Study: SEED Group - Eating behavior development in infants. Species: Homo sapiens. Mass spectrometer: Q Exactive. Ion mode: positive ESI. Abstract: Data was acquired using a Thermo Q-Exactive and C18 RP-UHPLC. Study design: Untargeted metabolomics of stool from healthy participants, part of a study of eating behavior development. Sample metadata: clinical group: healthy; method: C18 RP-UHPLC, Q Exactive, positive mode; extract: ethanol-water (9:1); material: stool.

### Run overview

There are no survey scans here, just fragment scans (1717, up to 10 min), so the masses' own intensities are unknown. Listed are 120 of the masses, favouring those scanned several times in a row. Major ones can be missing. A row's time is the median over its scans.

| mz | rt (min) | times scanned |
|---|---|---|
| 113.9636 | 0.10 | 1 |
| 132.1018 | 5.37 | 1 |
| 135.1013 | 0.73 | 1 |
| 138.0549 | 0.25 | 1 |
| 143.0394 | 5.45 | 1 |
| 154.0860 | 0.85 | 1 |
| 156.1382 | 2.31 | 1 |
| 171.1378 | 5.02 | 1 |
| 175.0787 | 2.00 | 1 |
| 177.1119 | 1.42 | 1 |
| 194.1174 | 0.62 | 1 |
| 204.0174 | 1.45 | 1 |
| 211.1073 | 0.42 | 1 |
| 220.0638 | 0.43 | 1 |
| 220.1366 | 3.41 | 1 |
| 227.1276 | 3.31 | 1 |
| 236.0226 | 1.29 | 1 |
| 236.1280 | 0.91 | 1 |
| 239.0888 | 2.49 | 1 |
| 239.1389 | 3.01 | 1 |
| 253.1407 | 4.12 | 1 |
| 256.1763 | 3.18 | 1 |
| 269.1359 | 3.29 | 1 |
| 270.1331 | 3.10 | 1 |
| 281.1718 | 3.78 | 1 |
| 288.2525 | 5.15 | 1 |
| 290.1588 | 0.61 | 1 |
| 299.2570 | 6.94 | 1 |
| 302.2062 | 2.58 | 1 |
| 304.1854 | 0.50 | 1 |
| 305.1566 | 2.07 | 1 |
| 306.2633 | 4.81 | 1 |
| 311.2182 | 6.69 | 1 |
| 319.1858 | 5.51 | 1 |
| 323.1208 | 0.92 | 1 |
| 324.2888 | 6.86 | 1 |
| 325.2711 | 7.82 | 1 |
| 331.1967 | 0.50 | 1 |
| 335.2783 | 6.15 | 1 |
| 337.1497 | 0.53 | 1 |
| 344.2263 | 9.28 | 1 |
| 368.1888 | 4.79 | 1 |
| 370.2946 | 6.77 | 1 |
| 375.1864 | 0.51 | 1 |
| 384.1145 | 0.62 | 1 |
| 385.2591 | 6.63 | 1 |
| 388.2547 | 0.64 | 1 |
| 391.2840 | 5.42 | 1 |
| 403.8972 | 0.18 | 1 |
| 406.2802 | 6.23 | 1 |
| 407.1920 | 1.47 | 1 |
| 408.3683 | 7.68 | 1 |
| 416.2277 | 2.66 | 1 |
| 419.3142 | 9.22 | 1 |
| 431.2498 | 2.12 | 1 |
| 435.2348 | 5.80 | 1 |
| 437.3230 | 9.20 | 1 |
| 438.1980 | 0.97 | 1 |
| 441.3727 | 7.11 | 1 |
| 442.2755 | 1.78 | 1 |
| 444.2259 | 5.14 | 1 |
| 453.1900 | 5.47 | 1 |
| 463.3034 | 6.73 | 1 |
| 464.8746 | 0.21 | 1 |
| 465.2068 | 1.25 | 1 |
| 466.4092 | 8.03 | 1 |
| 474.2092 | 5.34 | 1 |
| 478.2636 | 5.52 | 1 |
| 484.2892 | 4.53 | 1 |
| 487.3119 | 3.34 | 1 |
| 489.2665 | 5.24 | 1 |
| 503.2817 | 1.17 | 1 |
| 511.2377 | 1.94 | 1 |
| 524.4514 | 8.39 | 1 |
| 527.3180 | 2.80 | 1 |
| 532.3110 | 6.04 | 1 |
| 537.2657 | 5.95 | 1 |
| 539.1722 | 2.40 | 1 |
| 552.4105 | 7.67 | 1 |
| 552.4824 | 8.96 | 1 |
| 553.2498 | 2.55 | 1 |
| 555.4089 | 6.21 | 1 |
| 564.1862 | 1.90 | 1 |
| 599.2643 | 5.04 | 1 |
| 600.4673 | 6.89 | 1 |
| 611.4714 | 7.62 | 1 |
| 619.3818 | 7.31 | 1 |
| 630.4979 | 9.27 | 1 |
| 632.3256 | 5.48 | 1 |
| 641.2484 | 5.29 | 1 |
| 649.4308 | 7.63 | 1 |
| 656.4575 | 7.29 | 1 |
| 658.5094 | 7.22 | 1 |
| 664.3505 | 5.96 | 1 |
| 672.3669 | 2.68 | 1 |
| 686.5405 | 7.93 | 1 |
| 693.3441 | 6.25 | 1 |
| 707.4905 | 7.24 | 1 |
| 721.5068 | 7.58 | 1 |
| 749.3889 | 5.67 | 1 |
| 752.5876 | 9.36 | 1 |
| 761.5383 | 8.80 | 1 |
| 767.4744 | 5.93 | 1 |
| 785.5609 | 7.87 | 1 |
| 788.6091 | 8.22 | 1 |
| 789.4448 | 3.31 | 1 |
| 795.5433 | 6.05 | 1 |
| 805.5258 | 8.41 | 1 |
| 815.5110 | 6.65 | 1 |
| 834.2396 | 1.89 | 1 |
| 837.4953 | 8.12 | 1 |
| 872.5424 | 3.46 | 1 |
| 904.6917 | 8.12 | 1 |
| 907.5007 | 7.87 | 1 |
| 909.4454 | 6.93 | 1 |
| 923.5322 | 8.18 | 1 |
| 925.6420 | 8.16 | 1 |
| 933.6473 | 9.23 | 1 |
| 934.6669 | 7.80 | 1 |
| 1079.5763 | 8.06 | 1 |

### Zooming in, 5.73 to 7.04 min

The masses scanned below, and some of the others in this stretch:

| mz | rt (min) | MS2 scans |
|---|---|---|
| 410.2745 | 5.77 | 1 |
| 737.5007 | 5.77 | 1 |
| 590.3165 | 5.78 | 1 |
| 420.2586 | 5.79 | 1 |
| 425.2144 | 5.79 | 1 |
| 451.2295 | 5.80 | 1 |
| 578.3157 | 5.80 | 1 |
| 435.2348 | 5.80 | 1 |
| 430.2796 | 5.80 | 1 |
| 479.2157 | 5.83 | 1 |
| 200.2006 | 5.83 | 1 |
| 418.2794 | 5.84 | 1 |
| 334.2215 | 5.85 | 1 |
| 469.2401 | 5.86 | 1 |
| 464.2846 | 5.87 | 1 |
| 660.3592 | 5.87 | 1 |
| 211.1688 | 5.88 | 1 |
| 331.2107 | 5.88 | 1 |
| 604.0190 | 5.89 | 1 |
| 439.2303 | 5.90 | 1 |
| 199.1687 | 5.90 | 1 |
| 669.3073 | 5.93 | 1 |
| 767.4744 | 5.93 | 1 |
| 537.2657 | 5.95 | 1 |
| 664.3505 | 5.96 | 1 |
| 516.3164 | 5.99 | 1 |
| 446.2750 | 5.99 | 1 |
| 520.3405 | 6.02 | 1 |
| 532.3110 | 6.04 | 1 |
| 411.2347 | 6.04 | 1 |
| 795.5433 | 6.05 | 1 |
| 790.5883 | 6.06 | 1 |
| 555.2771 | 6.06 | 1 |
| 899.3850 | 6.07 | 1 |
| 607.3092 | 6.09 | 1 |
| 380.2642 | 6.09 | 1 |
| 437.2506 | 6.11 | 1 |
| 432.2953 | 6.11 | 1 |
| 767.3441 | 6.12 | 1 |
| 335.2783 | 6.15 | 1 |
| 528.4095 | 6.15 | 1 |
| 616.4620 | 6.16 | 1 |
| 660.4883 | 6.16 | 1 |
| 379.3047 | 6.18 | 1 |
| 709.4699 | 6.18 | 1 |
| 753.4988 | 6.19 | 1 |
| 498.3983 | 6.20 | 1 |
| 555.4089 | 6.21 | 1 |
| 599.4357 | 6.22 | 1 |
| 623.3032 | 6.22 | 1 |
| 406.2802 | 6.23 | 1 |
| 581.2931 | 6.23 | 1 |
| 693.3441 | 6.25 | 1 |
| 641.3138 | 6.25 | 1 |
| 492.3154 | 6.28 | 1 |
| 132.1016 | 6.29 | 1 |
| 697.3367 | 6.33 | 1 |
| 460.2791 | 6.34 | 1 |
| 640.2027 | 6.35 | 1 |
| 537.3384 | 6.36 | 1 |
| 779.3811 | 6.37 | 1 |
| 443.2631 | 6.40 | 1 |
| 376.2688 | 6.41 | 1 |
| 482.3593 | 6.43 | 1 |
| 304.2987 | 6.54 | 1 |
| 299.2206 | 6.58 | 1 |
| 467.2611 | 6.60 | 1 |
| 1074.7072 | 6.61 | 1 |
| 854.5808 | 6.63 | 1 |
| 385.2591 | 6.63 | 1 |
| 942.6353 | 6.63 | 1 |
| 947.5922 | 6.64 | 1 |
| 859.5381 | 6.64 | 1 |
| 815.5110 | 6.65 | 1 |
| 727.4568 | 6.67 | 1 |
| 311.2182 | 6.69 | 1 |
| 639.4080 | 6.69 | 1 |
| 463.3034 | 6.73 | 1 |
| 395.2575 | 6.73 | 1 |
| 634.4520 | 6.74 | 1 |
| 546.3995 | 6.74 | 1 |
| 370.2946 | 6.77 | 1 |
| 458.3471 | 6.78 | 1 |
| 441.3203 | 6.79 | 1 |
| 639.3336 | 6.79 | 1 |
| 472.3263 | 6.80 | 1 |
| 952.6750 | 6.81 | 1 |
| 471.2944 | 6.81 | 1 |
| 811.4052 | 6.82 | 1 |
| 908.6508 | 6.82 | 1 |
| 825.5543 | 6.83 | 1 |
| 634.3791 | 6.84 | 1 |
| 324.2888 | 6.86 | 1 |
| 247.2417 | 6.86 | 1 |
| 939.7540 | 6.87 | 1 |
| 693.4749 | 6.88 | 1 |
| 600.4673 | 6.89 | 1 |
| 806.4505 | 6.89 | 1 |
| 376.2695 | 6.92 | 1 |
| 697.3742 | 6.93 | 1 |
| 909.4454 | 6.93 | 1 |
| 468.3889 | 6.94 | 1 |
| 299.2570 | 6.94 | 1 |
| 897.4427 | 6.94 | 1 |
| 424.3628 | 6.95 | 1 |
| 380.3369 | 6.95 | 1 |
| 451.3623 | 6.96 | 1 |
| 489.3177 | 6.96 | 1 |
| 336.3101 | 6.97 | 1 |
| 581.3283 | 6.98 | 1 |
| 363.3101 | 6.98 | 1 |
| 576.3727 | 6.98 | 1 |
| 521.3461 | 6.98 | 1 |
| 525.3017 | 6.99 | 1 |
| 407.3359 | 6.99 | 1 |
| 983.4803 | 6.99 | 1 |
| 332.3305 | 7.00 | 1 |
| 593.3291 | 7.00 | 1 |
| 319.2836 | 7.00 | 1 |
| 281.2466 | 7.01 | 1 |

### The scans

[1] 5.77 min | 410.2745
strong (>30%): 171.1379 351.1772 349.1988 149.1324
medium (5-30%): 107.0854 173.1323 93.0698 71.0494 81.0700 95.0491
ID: Assigned product ions: 173.1323 C13H17+, 171.1379 C10H19O2+, 149.1324 C11H17+, 107.0854 C8H11+. Ion C19H40NO8+, likely [M+NH4]+ of C19H36O8; structure open.
Candidates for C19H36O8 [M+NH4]+, with the chance of each:
- 0.05 CCCCCCCC(=O)OCCOCCOCCOCCOCC(=O)OC
- 0.04 CCCCCCCC(=O)OCCOCCOCCOCCOCCC(=O)O
- 0.03 CCCCC(CC)C(=O)OCCOCCOCCOCCOCCC(=O)O
- 0.88 other

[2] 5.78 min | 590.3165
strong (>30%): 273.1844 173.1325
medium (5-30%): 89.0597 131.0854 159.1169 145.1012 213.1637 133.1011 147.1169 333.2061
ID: Assigned product ions: 273.1844 C18H25O2+, 173.1325 C13H17+, 131.0854 C10H11+, 89.0597 C4H9O2+. Ion C28H48NO12+, likely [M+NH4]+ of C28H44O12; structure open.

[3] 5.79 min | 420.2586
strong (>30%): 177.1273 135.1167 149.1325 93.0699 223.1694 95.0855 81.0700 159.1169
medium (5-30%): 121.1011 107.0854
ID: Fragments: 177.1273 C12H17O+, 135.1167 C10H15+. Ion C20H38NO8+, likely [M+NH4]+ of C20H34O8; structure open.

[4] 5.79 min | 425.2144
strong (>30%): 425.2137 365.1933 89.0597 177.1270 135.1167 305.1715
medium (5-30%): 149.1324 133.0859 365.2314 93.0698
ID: Comes out with scan 3, and together they fit one molecule, C20H34O8, as [M+NH4]+ there and [M+Na]+ here. The ion is then C20H34NaO8+.

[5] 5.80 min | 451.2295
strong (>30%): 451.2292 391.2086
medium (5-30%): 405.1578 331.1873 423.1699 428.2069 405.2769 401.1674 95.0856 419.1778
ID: Fragments: 391.2086 C20H32NaO6+, 331.1873 C18H28NaO4+, 95.0856 C7H11+. Ion C22H36NaO8+, likely [M+Na]+ of C22H36O8; structure open.
Candidates for C22H36O8 [M+Na]+, with the chance of each:
- 0.11 CCCCCCC(OC(C)=O)C1CCC2C(OC(C)=O)CCC(OC(C)=O)C2(O)O1
- 0.89 other

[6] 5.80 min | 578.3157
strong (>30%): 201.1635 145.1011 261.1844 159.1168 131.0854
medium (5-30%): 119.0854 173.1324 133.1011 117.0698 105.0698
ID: Fragment formulas: 261.1844 C17H25O2+, 201.1635 C15H21+, 159.1168 C12H15+, 145.1011 C11H13+, 131.0854 C10H11+, 119.0854 C9H11+. Ion C27H48NO12+, likely [M+NH4]+ of C27H44O12; structure open.

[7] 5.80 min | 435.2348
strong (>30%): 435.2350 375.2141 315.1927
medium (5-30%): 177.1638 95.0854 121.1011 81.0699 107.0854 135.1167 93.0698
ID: Assigned ions: 375.2141 C20H32NaO5+, 315.1927 C18H28NaO3+, 177.1638 C13H21+, 95.0854 C7H11+. Ion C22H36NaO7+, likely [M+Na]+ of C22H36O7; structure open.

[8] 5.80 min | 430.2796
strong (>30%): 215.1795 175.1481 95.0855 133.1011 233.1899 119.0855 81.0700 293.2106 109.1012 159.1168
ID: Comes out with scan 7, and together they fit one molecule, C22H36O7, as [M+Na]+ there and [M+NH4]+ here. So this ion is probably C22H40NO7+.

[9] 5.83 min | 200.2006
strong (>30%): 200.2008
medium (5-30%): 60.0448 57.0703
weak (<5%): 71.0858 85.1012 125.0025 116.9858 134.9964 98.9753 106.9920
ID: Ion C12H26NO+, likely [M+H]+ of C12H25NO; structure open.

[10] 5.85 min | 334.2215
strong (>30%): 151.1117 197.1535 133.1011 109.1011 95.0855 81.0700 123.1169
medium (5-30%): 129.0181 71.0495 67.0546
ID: Tentative composition C16H32NO6+.

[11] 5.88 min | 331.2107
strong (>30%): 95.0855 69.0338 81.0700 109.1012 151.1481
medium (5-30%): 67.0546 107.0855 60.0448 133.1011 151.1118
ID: Peaks explained: 109.1012 C8H13+, 95.0855 C7H11+, 81.0700 C6H9+, 69.0338 C4H5O+. Ion C17H31O6+, likely [M+H]+ of C17H30O6; structure open.

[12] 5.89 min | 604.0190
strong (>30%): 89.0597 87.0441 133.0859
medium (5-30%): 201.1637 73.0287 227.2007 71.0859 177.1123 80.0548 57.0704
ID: By mass alone: 89.0597 C4H9O2+, 87.0441 C4H7O2+, 73.0287 C3H5O2+, 71.0859 C5H11+, 57.0704 C4H9+.

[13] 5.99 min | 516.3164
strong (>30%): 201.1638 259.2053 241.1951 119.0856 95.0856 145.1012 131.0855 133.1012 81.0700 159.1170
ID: Assigned product ions: 259.2053 C18H27O+, 241.1951 C18H25+, 201.1638 C15H21+, 145.1012 C11H13+, 119.0856 C9H11+, 95.0856 C7H11+. Ion C26H46NO9+, likely [M+NH4]+ of C26H42O9; structure open.

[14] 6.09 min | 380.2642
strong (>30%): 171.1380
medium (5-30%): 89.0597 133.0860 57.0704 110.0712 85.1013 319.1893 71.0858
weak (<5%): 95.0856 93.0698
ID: Formula candidates: C18H38NO7+ 0.46. By mass alone: 171.1380 C10H19O2+, 110.0712 C5H8N3+, 89.0597 C4H9O2+, 85.1013 C6H13+, 57.0704 C4H9+.

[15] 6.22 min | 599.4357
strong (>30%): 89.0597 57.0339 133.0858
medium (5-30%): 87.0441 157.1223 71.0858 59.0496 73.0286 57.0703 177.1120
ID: Ion C30H63O11+, likely [M+H]+ of C30H62O11; structure open.

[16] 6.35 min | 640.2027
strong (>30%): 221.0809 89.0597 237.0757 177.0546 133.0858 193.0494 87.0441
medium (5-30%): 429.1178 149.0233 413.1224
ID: Formula candidates: C32H34NO13+ 0.19. By mass alone: 89.0597 C4H9O2+, 87.0441 C4H7O2+.

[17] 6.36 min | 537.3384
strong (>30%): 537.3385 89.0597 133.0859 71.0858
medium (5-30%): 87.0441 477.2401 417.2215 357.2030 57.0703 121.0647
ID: [M+Na]+ of C28H50O8; best candidate, uncertain: CC(C)(C)CC(C)(C)c1ccc(OCCOCCOCCOCCOCCOCCOCCO)cc1. This ion alone may not settle the call.

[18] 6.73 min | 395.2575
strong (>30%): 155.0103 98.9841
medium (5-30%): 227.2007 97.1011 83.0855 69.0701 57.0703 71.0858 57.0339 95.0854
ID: By mass alone: 97.1011 C7H13+, 83.0855 C6H11+, 71.0858 C5H11+, 69.0701 C5H9+, 57.0703 C4H9+.

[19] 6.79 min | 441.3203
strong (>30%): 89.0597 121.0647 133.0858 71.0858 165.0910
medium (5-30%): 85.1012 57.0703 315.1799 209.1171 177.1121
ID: Assigned product ions: 165.0910 C10H13O2+, 121.0647 C8H9O+, 71.0858 C5H11+. [M+H]+ of C25H44O6; a weak lead is CCCCCCCCCc1ccc(OCCOCCOCCOCCOCCO)cc1 or something close to it.
Candidates for C25H44O6 [M+H]+, with the chance of each:
- 0.28 CCCCCCCCCc1ccc(OCCOCCOCCOCCOCCO)cc1
- 0.14 CCCCCCC(C)(C)c1ccc(OCCOCCOCCOCCOCCO)cc1
- 0.58 other

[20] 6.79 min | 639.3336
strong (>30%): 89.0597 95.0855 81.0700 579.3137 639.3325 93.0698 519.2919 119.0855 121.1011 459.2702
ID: Formula candidates: C31H52NaO12+ 0.23. Losses from the precursor: C2H4O2 to 579.3137, C6H12O6 to 459.2702. By mass alone: 119.0855 C9H11+, 95.0855 C7H11+, 93.0698 C7H9+, 89.0597 C4H9O2+, 81.0700 C6H9+.

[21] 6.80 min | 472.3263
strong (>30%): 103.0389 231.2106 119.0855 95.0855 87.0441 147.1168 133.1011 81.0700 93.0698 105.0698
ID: Assigned ions: 231.2106 C17H27+, 103.0389 C4H7O3+. Tentative composition C25H46NO7+.

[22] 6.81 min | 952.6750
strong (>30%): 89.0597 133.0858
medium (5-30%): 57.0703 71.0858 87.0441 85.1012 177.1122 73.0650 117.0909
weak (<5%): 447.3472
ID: Peaks explained: 89.0597 C4H9O2+, 57.0703 C4H9+. [M+NH4]+ of C46H94O18; a weak lead is CCCCCCCCCCCCOCCOCCOCCOCCOCCOCCOCCOCCOCCOCCOCCOCCOCCOCCOCCOCCOCCO or something close to it.

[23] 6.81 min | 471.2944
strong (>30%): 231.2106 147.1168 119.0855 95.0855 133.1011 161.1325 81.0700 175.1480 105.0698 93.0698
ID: Peaks explained: 231.2106 C17H27+, 147.1168 C11H15+, 119.0855 C9H11+, 95.0855 C7H11+. Ion C25H43O8+, likely [M+H]+ of C25H42O8; structure open.
Candidates for C25H42O8 [M+H]+, with the chance of each:
- 0.18 methyl (E,9S,12S,13S)-9,12,13-triacetyloxyoctadec-10-enoate, CCCCCC(OC(C)=O)C(C=CC(CCCCCCCC(=O)OC)OC(C)=O)OC(C)=O
- 0.09 methyl 11,12,15-triacetyloxyoctadec-13-enoate, CCCC(C=CC(OC(C)=O)C(CCCCCCCCCC(=O)OC)OC(C)=O)OC(C)=O
- 0.73 other

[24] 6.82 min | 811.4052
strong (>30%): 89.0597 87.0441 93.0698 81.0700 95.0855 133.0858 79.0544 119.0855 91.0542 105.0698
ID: Tentative composition C39H64NaO16+. This ion alone may not settle the call.

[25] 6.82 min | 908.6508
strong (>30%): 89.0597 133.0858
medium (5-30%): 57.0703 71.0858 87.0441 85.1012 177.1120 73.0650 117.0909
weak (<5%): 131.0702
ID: Fragments: 89.0597 C4H9O2+, 87.0441 C4H7O2+, 71.0858 C5H11+, 57.0703 C4H9+. [M+NH4]+ of C44H90O17; a weak lead is CCCCCCCCCCCCOCCOCCOCCOCCOCCOCCOCCOCCOCCOCCOCCOCCOCCOCCOCCOCCO or something close to it.
Candidates for C44H90O17 [M+NH4]+, with the chance of each:
- 0.25 CCCCCCCCCCCCOCCOCCOCCOCCOCCOCCOCCOCCOCCOCCOCCOCCOCCOCCOCCOCCO
- 0.75 other

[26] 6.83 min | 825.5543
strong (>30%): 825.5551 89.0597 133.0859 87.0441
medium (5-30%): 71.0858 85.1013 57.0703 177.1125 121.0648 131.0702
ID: Ion C40H82NaO15+, likely [M+Na]+ of C40H82O15; structure open. This ion alone may not settle the call.

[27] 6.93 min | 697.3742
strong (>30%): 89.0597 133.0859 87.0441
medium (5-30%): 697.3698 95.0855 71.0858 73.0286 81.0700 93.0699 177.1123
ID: Formula candidates: C31H57N2O15+ 0.20. By mass alone: 95.0855 C7H11+, 89.0597 C4H9O2+, 87.0441 C4H7O2+, 73.0286 C3H5O2+, 71.0858 C5H11+.

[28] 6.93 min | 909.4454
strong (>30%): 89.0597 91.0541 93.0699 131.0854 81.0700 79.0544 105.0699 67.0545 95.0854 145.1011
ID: By mass alone: 131.0854 C10H11+, 93.0699 C7H9+, 91.0541 C7H7+, 89.0597 C4H9O2+, 81.0700 C6H9+.

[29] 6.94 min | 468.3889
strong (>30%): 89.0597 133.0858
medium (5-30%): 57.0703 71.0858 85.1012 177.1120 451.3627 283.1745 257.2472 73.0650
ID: Fragments: 71.0858 C5H11+, 57.0703 C4H9+. [M+NH4]+ of C24H50O7; a weak lead is Hexaethylene glycol monododecyl ether, CCCCCCCCCCCCOCCOCCOCCOCCOCCOCCO or something close to it.

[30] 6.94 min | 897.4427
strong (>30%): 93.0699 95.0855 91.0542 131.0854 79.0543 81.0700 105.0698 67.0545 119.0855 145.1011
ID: By mass alone: 131.0854 C10H11+, 95.0855 C7H11+, 93.0699 C7H9+, 91.0542 C7H7+, 79.0543 C6H7+.

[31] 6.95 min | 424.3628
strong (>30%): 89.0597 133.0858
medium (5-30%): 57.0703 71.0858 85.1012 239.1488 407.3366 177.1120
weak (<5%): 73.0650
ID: Assigned ions: 85.1012 C6H13+, 71.0858 C5H11+, 57.0703 C4H9+. [M+NH4]+ of C22H46O6; a weak lead is Laureth-5, CCCCCCCCCCCCOCCOCCOCCOCCOCCO or something close to it.

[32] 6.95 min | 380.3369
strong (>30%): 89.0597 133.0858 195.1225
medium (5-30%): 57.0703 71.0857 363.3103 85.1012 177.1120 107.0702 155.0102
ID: Fragment formulas: 195.1225 C8H19O5+, 57.0703 C4H9+. [M+NH4]+ of C20H42O5; probably 3,6,9,12-Tetraoxatetracosan-1-ol, CCCCCCCCCCCCOCCOCCOCCOCCO or a near isomer.

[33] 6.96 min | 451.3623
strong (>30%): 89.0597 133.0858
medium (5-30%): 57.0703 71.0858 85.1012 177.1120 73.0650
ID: Comes out with scan 29, and the two masses fit one molecule, C24H50O7, as [M+NH4]+ there and [M+H]+ here. Peaks explained: 85.1012 C6H13+, 71.0858 C5H11+, 57.0703 C4H9+. [M+H]+ of C24H50O7; a weak lead is Hexaethylene glycol monododecyl ether, CCCCCCCCCCCCOCCOCCOCCOCCOCCOCCO or something close to it. Class: Organooxygen compounds.

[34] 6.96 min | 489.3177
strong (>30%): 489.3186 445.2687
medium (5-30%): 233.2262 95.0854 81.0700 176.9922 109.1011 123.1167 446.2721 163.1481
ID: Appears at about the same time as scan 29, and together they fit one molecule, C24H50O7, as [M+NH4]+ there and [M+K]+ here. That would make the ion C24H50KO7+.

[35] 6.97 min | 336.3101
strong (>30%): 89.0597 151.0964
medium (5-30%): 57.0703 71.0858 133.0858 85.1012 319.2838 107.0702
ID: Peaks explained: 319.2838 C18H39O4+, 151.0964 C6H15O4+, 107.0702 C4H11O3+, 85.1012 C6H13+, 71.0858 C5H11+, 57.0703 C4H9+. [M+NH4]+ of C18H38O4; probably Triethylene Glycol Monododecyl Ether, CCCCCCCCCCCCOCCOCCOCCO or a near isomer. Class: Organooxygen compounds.

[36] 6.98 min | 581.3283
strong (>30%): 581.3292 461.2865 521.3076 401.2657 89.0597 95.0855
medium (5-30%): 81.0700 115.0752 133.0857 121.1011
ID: Ion C29H50NaO10+, likely [M+Na]+ of C29H50O10; structure open. This ion alone may not settle the call.

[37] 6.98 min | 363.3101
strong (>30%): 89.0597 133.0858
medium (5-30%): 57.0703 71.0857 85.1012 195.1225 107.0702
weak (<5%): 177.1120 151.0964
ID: Comes out with scan 32, and together they fit one molecule, C20H42O5, as [M+NH4]+ there and [M+H]+ here. Level 2: 3,6,9,12-Tetraoxatetracosan-1-ol | C20H42O5 | [M+H]+ | CCCCCCCCCCCCOCCOCCOCCOCCO Chain, branch and double-bond positions are not determined.

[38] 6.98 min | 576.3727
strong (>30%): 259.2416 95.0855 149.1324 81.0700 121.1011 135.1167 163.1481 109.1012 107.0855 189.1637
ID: Comes out with scan 36, and together they fit one molecule, C29H50O10, as [M+Na]+ there and [M+NH4]+ here. So this ion is probably C29H54NO10+.

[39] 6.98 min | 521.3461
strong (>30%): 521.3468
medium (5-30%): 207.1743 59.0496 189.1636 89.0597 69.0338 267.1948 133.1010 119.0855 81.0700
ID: Formula candidates: C30H49O7+ 0.88. Top candidate: [M+H]+ of C30H48O7. Assuming C30H49O7+: fragments: 207.1743 C14H23O+, 59.0496 C3H7O+.

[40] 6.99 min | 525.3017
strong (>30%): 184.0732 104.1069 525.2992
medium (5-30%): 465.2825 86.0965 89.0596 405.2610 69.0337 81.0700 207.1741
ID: Losses from the precursor: C2H4O2 to 465.2825. By mass alone: 104.1069 C5H14NO+, 89.0596 C4H9O2+, 86.0965 C5H12N+, 81.0700 C6H9+, 69.0337 C4H5O+.

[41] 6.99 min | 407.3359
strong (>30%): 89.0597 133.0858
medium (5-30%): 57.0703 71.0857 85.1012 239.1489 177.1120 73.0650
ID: Elutes with scan 31, and the two masses fit one molecule, C22H46O6, as [M+NH4]+ there and [M+H]+ here. Assigned product ions: 71.0857 C5H11+, 57.0703 C4H9+. C22H46O6, seen as [M+H]+. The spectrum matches Laureth-5, CCCCCCCCCCCCOCCOCCOCCOCCOCCO (MSI level 2). Chain isomers are possible.

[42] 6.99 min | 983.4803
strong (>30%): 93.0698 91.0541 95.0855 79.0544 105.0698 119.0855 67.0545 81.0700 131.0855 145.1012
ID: By mass alone: 105.0698 C8H9+, 95.0855 C7H11+, 93.0698 C7H9+, 91.0541 C7H7+, 79.0544 C6H7+.

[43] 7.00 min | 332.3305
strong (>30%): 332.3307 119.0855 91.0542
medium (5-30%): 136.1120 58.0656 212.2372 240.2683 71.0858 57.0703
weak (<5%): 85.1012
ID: Fragments: 136.1120 C9H14N+, 119.0855 C9H11+, 91.0542 C7H7+, 58.0656 C3H8N+. Tentative composition C23H42N+.
Candidates for C23H42N [M]+, with the chance of each:
- 0.27 dodecyl-[(4-ethylphenyl)methyl]-dimethylazanium, CCCCCCCCCCCC[N+](C)(C)Cc1ccc(CC)cc1
- 0.08 Benzyl-dimethyl-tetradecylammonium, CCCCCCCCCCCCCC[N+](C)(C)Cc1ccccc1
- 0.06 dodecyl-dimethyl-(1-phenylpropan-2-yl)azanium, CCCCCCCCCCCC[N+](C)(C)C(C)Cc1ccccc1
- 0.59 other

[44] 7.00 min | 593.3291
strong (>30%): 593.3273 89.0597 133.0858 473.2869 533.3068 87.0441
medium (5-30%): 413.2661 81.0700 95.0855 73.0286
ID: Losses from the precursor: C2H4O2 to 533.3068, C6H12O6 to 413.2661. By mass alone: 95.0855 C7H11+, 89.0597 C4H9O2+, 87.0441 C4H7O2+, 81.0700 C6H9+, 73.0286 C3H5O2+.

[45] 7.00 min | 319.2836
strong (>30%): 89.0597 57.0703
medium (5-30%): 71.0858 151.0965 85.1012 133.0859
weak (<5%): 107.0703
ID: Elutes with scan 35, and together they fit one molecule, C18H38O4, as [M+NH4]+ there and [M+H]+ here. Assigned product ions: 151.0965 C6H15O4+, 85.1012 C6H13+, 71.0858 C5H11+, 57.0703 C4H9+. Level 2: Triethylene Glycol Monododecyl Ether | C18H38O4 | [M+H]+ | CCCCCCCCCCCCOCCOCCOCCO Chain isomers are possible.

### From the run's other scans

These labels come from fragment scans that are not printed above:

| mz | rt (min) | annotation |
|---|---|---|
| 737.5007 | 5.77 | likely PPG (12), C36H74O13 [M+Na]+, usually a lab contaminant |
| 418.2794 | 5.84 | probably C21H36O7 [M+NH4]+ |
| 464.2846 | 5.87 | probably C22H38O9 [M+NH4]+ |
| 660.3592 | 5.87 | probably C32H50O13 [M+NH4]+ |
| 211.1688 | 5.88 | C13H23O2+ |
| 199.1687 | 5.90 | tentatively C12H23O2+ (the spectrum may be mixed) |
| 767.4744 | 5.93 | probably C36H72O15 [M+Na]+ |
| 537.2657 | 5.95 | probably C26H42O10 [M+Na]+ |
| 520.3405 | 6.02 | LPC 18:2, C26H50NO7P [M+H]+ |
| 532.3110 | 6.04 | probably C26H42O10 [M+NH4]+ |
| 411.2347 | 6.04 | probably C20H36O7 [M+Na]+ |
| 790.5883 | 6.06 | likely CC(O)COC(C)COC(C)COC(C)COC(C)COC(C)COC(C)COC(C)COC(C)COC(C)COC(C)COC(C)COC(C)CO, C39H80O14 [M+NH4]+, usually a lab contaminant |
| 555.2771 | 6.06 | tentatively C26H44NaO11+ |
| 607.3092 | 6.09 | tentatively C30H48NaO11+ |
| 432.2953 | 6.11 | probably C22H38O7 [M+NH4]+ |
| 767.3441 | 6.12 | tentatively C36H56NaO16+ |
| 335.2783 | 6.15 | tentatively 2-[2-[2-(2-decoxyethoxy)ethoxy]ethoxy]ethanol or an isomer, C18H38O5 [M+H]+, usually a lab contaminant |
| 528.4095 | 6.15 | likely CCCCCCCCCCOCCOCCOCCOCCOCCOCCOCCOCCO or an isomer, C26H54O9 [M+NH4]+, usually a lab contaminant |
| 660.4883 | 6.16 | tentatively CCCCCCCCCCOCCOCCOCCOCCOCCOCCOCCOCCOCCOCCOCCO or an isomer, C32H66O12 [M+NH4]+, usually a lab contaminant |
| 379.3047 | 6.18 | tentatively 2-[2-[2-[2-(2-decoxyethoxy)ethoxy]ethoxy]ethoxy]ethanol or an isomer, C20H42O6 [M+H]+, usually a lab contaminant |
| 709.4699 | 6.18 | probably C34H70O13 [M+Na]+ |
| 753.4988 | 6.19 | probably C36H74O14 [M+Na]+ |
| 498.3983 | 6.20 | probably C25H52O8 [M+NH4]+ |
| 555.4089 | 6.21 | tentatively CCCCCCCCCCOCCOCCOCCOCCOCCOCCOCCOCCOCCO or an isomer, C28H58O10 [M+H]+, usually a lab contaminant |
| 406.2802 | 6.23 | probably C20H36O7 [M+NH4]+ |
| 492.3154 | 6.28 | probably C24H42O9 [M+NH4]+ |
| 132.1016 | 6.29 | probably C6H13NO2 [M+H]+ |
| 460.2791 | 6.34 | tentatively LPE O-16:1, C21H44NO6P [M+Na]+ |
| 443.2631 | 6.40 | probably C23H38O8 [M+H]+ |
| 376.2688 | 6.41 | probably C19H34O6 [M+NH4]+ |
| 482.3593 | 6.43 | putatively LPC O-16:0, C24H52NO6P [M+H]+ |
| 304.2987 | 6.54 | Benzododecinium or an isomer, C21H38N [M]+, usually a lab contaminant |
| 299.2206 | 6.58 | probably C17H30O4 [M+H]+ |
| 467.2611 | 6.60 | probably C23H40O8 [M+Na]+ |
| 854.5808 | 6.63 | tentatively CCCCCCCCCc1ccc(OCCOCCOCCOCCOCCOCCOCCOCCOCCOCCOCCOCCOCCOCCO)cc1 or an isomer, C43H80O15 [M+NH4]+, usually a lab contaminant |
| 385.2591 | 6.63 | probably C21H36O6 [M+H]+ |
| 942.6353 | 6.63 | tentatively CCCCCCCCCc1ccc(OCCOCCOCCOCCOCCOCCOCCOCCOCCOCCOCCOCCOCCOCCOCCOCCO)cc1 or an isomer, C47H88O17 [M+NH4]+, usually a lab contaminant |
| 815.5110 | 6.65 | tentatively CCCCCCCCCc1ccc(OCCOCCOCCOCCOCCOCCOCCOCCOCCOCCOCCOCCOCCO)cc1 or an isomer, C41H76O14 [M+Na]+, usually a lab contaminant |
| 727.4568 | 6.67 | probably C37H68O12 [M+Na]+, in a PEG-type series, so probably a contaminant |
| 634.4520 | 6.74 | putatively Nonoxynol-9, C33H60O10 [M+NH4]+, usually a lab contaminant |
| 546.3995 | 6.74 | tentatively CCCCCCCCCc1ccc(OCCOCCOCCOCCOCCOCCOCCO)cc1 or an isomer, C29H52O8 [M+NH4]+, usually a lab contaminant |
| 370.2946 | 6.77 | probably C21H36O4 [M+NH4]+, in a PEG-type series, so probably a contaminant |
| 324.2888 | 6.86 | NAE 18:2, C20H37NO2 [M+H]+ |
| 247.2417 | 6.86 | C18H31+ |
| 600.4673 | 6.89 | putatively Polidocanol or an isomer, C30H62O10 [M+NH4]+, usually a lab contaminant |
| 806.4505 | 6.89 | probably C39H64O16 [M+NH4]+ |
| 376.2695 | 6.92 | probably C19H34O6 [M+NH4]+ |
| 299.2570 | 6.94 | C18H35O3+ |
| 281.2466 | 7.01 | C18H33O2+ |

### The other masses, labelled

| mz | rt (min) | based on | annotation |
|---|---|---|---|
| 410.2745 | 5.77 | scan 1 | probably C19H36O8 [M+NH4]+ |
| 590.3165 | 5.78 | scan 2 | probably C28H44O12 [M+NH4]+ |
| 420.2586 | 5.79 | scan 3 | probably C20H34O8 [M+NH4]+ |
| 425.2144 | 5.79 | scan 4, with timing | probably [M+Na]+ of the molecule that gives 420.2586 (C20H34O8) |
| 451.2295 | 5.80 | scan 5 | probably C22H36O8 [M+Na]+ |
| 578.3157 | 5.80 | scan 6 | probably C27H44O12 [M+NH4]+ |
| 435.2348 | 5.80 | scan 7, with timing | probably [M+Na]+ of the molecule that gives 430.2796 (C22H36O7) |
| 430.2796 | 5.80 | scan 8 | probably C22H36O7 [M+NH4]+ |
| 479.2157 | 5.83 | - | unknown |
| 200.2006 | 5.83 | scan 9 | probably C12H25NO [M+H]+ |
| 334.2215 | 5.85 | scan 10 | tentatively C16H32NO6+ |
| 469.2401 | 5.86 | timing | probably [M+Na]+ of the molecule that gives 464.2846 (C22H38O9) |
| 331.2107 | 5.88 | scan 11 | probably C17H30O6 [M+H]+ |
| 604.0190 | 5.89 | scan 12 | unknown |
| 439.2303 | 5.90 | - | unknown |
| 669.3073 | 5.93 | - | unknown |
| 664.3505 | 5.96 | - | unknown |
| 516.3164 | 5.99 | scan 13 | probably C26H42O9 [M+NH4]+ |
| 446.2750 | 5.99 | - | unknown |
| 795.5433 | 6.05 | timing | probably [M+Na]+ of the molecule that gives 790.5883 (C39H80O14), usually a lab contaminant |
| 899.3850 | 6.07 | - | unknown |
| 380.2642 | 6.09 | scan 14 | unknown |
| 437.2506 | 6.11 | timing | probably [M+Na]+ of the molecule that gives 432.2953 (C22H38O7) |
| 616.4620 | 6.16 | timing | probably [M+NH4]+ of the molecule that gives 599.4357 (C30H62O11) |
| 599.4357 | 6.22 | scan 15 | probably C30H62O11 [M+H]+ |
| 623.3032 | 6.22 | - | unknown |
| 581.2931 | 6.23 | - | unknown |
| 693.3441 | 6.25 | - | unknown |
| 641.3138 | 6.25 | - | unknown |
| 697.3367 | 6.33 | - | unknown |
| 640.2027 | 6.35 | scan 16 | unknown |
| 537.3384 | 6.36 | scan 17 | tentatively CC(C)(C)CC(C)(C)c1ccc(OCCOCCOCCOCCOCCOCCOCCO)cc1, C28H50O8 [M+Na]+, usually a lab contaminant |
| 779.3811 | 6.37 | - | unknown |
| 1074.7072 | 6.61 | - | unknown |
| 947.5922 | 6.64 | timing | probably [M+Na]+ of the molecule that gives 942.6353 (C47H88O17), usually a lab contaminant |
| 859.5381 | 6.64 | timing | probably [M+Na]+ of the molecule that gives 854.5808 (C43H80O15), usually a lab contaminant |
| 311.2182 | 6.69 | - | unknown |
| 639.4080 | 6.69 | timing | probably [M+Na]+ of the molecule that gives 634.4520 (putatively Nonoxynol-9), usually a lab contaminant |
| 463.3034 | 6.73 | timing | probably [M+Na]+ of the molecule that gives 441.3203 (tentatively CCCCCCCCCc1ccc(OCCOCCOCCOCCOCCO)cc1 or an isomer), usually a lab contaminant |
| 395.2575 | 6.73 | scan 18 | unknown |
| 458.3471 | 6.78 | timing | probably [M+NH4]+ of the molecule that gives 441.3203 (tentatively CCCCCCCCCc1ccc(OCCOCCOCCOCCOCCO)cc1 or an isomer), usually a lab contaminant |
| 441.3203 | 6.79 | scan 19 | tentatively CCCCCCCCCc1ccc(OCCOCCOCCOCCOCCO)cc1 or an isomer, C25H44O6 [M+H]+, usually a lab contaminant |
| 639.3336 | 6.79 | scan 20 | unknown |
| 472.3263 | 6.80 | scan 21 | tentatively C25H46NO7+ |
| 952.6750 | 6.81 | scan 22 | tentatively CCCCCCCCCCCCOCCOCCOCCOCCOCCOCCOCCOCCOCCOCCOCCOCCOCCOCCOCCOCCOCCO or an isomer, C46H94O18 [M+NH4]+, usually a lab contaminant |
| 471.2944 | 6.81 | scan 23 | probably C25H42O8 [M+H]+ |
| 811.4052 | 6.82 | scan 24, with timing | probably [M+Na]+ of the molecule that gives 806.4505 (C39H64O16) |
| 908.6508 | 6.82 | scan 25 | tentatively CCCCCCCCCCCCOCCOCCOCCOCCOCCOCCOCCOCCOCCOCCOCCOCCOCCOCCOCCOCCO or an isomer, C44H90O17 [M+NH4]+, usually a lab contaminant |
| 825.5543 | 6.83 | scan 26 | probably C40H82O15 [M+Na]+, in a PEG-type series, so probably a contaminant |
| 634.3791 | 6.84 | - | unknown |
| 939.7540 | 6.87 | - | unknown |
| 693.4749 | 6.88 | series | probably an ethoxylated polymer, one of a series with steps of C2H4O |
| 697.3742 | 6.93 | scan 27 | unknown |
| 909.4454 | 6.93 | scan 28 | unknown |
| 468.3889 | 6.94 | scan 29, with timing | probably [M+NH4]+ of the molecule that gives 451.3623 (tentatively Hexaethylene glycol monododecyl ether or an isomer), usually a lab contaminant |
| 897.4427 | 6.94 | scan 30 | unknown |
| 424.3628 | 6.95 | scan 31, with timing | probably [M+NH4]+ of the molecule that gives 407.3359 (putatively Laureth-5 or an isomer), usually a lab contaminant |
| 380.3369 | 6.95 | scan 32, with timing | probably [M+NH4]+ of the molecule that gives 363.3101 (putatively 3,6,9,12-Tetraoxatetracosan-1-ol or an isomer), usually a lab contaminant |
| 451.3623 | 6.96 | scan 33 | tentatively Hexaethylene glycol monododecyl ether or an isomer, C24H50O7 [M+H]+, usually a lab contaminant |
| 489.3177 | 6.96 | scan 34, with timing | probably [M+K]+ of the molecule that gives 451.3623 (tentatively Hexaethylene glycol monododecyl ether or an isomer), usually a lab contaminant |
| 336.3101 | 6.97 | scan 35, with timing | probably [M+NH4]+ of the molecule that gives 319.2836 (putatively Triethylene Glycol Monododecyl Ether or an isomer), usually a lab contaminant |
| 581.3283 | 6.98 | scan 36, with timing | probably [M+Na]+ of the molecule that gives 576.3727 (C29H50O10) |
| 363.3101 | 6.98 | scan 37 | putatively 3,6,9,12-Tetraoxatetracosan-1-ol or an isomer, C20H42O5 [M+H]+, usually a lab contaminant |
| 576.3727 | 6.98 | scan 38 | probably C29H50O10 [M+NH4]+ |
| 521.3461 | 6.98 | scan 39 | unknown |
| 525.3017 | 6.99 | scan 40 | unknown |
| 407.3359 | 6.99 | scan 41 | putatively Laureth-5 or an isomer, C22H46O6 [M+H]+, usually a lab contaminant |
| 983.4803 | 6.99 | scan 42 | unknown |
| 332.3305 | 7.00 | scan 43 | tentatively C23H42N+ |
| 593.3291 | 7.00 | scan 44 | unknown |
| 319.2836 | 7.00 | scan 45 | putatively Triethylene Glycol Monododecyl Ether or an isomer, C18H38O4 [M+H]+, usually a lab contaminant |

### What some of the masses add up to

- At 5.79 min, 2 masses probably come from one molecule, C20H34O8: 420.2586 [M+NH4]+ and 425.2144 [M+Na]+.
- At 5.80 min, 2 masses probably come from one molecule, C22H36O7: 430.2796 [M+NH4]+ and 435.2348 [M+Na]+.
- At 5.87 min, 2 masses probably come from one molecule, C22H38O9: 464.2846 [M+NH4]+ and 469.2401 [M+Na]+.
- At 6.06 min, 2 masses probably come from one molecule, likely CC(O)COC(C)COC(C)COC(C)COC(C)COC(C)COC(C)COC(C)COC(C)COC(C)COC(C)COC(C)COC(C)CO (C39H80O14), usually a lab contaminant: 790.5883 [M+NH4]+ and 795.5433 [M+Na]+.
- At 6.11 min, 2 masses probably come from one molecule, C22H38O7: 432.2953 [M+NH4]+ and 437.2506 [M+Na]+.
- At 6.22 min, 2 masses probably come from one molecule, C30H62O11: 599.4357 [M+H]+ and 616.4620 [M+NH4]+.
- At 6.63 min, 2 masses probably come from one molecule, tentatively CCCCCCCCCc1ccc(OCCOCCOCCOCCOCCOCCOCCOCCOCCOCCOCCOCCOCCOCCO)cc1 or an isomer (C43H80O15), usually a lab contaminant: 854.5808 [M+NH4]+ and 859.5381 [M+Na]+.
- At 6.63 min, 2 masses probably come from one molecule, tentatively CCCCCCCCCc1ccc(OCCOCCOCCOCCOCCOCCOCCOCCOCCOCCOCCOCCOCCOCCOCCOCCO)cc1 or an isomer (C47H88O17), usually a lab contaminant: 942.6353 [M+NH4]+ and 947.5922 [M+Na]+.
- At 6.74 min, 2 masses probably come from one molecule, putatively Nonoxynol-9 (C33H60O10), usually a lab contaminant: 634.4520 [M+NH4]+ and 639.4080 [M+Na]+.
- At 6.79 min, 3 masses probably come from one molecule, tentatively CCCCCCCCCc1ccc(OCCOCCOCCOCCOCCO)cc1 or an isomer (C25H44O6), usually a lab contaminant: 441.3203 [M+H]+, 463.3034 [M+Na]+ and 458.3471 [M+NH4]+.
- At 6.89 min, 2 masses probably come from one molecule, C39H64O16: 806.4505 [M+NH4]+ and 811.4052 [M+Na]+.
- At 6.96 min, 3 masses probably come from one molecule, tentatively Hexaethylene glycol monododecyl ether or an isomer (C24H50O7), usually a lab contaminant: 451.3623 [M+H]+, 468.3889 [M+NH4]+ and 489.3177 [M+K]+.
- At 6.98 min, 2 masses probably come from one molecule, putatively 3,6,9,12-Tetraoxatetracosan-1-ol or an isomer (C20H42O5), usually a lab contaminant: 363.3101 [M+H]+ and 380.3369 [M+NH4]+.
- At 6.98 min, 2 masses probably come from one molecule, C29H50O10: 576.3727 [M+NH4]+ and 581.3283 [M+Na]+.
- At 6.99 min, 2 masses probably come from one molecule, putatively Laureth-5 or an isomer (C22H46O6), usually a lab contaminant: 407.3359 [M+H]+ and 424.3628 [M+NH4]+.
- At 7.00 min, 2 masses probably come from one molecule, putatively Triethylene Glycol Monododecyl Ether or an isomer (C18H38O4), usually a lab contaminant: 319.2836 [M+H]+ and 336.3101 [M+NH4]+.